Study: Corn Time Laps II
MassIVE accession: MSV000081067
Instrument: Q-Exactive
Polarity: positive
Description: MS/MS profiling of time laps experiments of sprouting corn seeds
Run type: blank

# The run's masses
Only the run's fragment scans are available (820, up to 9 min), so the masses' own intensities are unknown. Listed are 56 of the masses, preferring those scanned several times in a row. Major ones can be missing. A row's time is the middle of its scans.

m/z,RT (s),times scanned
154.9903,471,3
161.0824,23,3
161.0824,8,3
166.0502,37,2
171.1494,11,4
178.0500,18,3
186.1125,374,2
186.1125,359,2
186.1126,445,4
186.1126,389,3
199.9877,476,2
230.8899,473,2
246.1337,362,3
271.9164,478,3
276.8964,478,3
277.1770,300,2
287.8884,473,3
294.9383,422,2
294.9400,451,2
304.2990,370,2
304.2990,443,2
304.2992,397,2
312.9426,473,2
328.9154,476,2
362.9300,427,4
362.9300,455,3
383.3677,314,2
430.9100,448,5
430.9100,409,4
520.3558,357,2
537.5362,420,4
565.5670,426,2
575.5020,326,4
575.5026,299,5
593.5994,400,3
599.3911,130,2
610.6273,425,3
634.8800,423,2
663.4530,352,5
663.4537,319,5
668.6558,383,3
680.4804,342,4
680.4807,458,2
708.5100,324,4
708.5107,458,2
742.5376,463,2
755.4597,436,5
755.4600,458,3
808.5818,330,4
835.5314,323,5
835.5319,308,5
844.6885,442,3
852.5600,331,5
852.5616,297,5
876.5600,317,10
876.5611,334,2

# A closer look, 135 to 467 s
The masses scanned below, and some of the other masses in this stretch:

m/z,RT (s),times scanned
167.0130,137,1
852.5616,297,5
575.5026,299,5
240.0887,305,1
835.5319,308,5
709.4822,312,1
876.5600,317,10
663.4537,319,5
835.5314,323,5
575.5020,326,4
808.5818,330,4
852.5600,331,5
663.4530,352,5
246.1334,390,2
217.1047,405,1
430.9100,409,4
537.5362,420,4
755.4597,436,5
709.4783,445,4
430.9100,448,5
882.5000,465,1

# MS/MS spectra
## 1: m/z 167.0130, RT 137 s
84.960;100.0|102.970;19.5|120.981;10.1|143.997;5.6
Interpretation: Reads as inorganic or metal-containing ion. (p = 0.80)

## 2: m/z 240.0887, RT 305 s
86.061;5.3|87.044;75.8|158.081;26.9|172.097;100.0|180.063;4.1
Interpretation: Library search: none. No formula scored well. Low-mass fragments fit 158.081 C7H12NO3+, 87.044 C4H7O2+, 86.061 C4H8NO+.

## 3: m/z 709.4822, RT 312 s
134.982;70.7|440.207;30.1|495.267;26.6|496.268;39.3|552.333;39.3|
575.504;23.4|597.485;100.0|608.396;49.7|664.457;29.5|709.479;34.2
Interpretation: Tentative composition C40H70O8P+. This scan alone may not settle the call. Much of the strong signal is not assigned to this ion.

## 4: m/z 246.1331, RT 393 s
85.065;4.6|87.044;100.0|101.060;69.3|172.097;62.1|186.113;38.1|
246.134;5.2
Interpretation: Ion C11H20NO5+, likely [M+H]+ of C11H19NO5; structure open. (p = 0.90). Likely class: Carboxylic acids and derivatives.
Peak formulas, by exact mass:
- 85.065 C5H9O+
- 87.044 C4H7O2+
- 101.060 C5H9O2+
- 172.097 C8H14NO3+ (C3H6O2 lost)
- 186.113 C9H16NO3+ (C2H4O2 lost)
- 246.134 C11H20NO5+ precursor
Structure candidates for C11H19NO5 [M+H]+, most likely first:
- 0.14 CCC(=O)OCCN(CCOC(C)=O)C(C)=O (in silico)
- 0.05 CCC(=O)N(CCOC(C)=O)CCOC(C)=O (in silico)
- 0.81 other

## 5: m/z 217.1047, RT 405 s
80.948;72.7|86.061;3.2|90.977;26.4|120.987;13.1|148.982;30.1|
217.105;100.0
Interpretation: Reads as inorganic or metal-containing ion. This scan alone may not settle the call. (p = 0.78)

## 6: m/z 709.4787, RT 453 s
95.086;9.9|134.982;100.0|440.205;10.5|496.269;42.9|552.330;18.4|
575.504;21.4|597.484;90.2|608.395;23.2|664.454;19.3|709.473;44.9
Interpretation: Ion C38H71NaO8P+, likely [M+Na]+ of C38H71O8P; structure open. (p = 0.92).
Peak formulas, by exact mass:
- 95.086 C7H11+
- 134.982 CH5NaO4P+
- 575.504 C37H67O4+
- 709.473 C38H71NaO8P+ precursor

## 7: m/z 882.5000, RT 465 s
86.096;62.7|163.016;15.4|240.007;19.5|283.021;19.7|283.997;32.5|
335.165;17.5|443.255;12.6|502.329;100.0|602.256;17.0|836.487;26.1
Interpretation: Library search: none. No formula scored well. Low-mass fragments fit 86.096 C5H12N+.

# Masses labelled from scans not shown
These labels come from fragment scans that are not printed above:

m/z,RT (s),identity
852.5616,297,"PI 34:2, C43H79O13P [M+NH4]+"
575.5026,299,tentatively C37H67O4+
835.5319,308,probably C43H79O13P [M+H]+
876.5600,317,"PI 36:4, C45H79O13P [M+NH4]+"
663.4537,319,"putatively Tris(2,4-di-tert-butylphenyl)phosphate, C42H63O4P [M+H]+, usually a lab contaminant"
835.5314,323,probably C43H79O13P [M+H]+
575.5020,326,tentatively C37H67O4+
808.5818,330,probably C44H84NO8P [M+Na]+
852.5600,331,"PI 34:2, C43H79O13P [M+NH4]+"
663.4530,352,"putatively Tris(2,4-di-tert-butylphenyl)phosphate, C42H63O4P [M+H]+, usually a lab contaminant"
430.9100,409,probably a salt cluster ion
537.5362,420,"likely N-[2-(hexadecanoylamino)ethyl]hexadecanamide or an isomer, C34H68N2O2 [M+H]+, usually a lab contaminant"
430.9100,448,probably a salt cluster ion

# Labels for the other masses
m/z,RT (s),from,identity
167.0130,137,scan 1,probably an inorganic or metal-containing ion
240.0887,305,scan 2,unlabelled
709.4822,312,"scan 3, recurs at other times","tentatively C40H70O8P+ (the spectrum may be mixed) (perhaps background, or a peak's tail)"
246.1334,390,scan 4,probably C11H19NO5 [M+H]+
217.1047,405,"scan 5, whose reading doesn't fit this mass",unlabelled
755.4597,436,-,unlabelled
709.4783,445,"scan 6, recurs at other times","probably C38H71O8P [M+Na]+ (perhaps background, or a peak's tail)"
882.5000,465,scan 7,unlabelled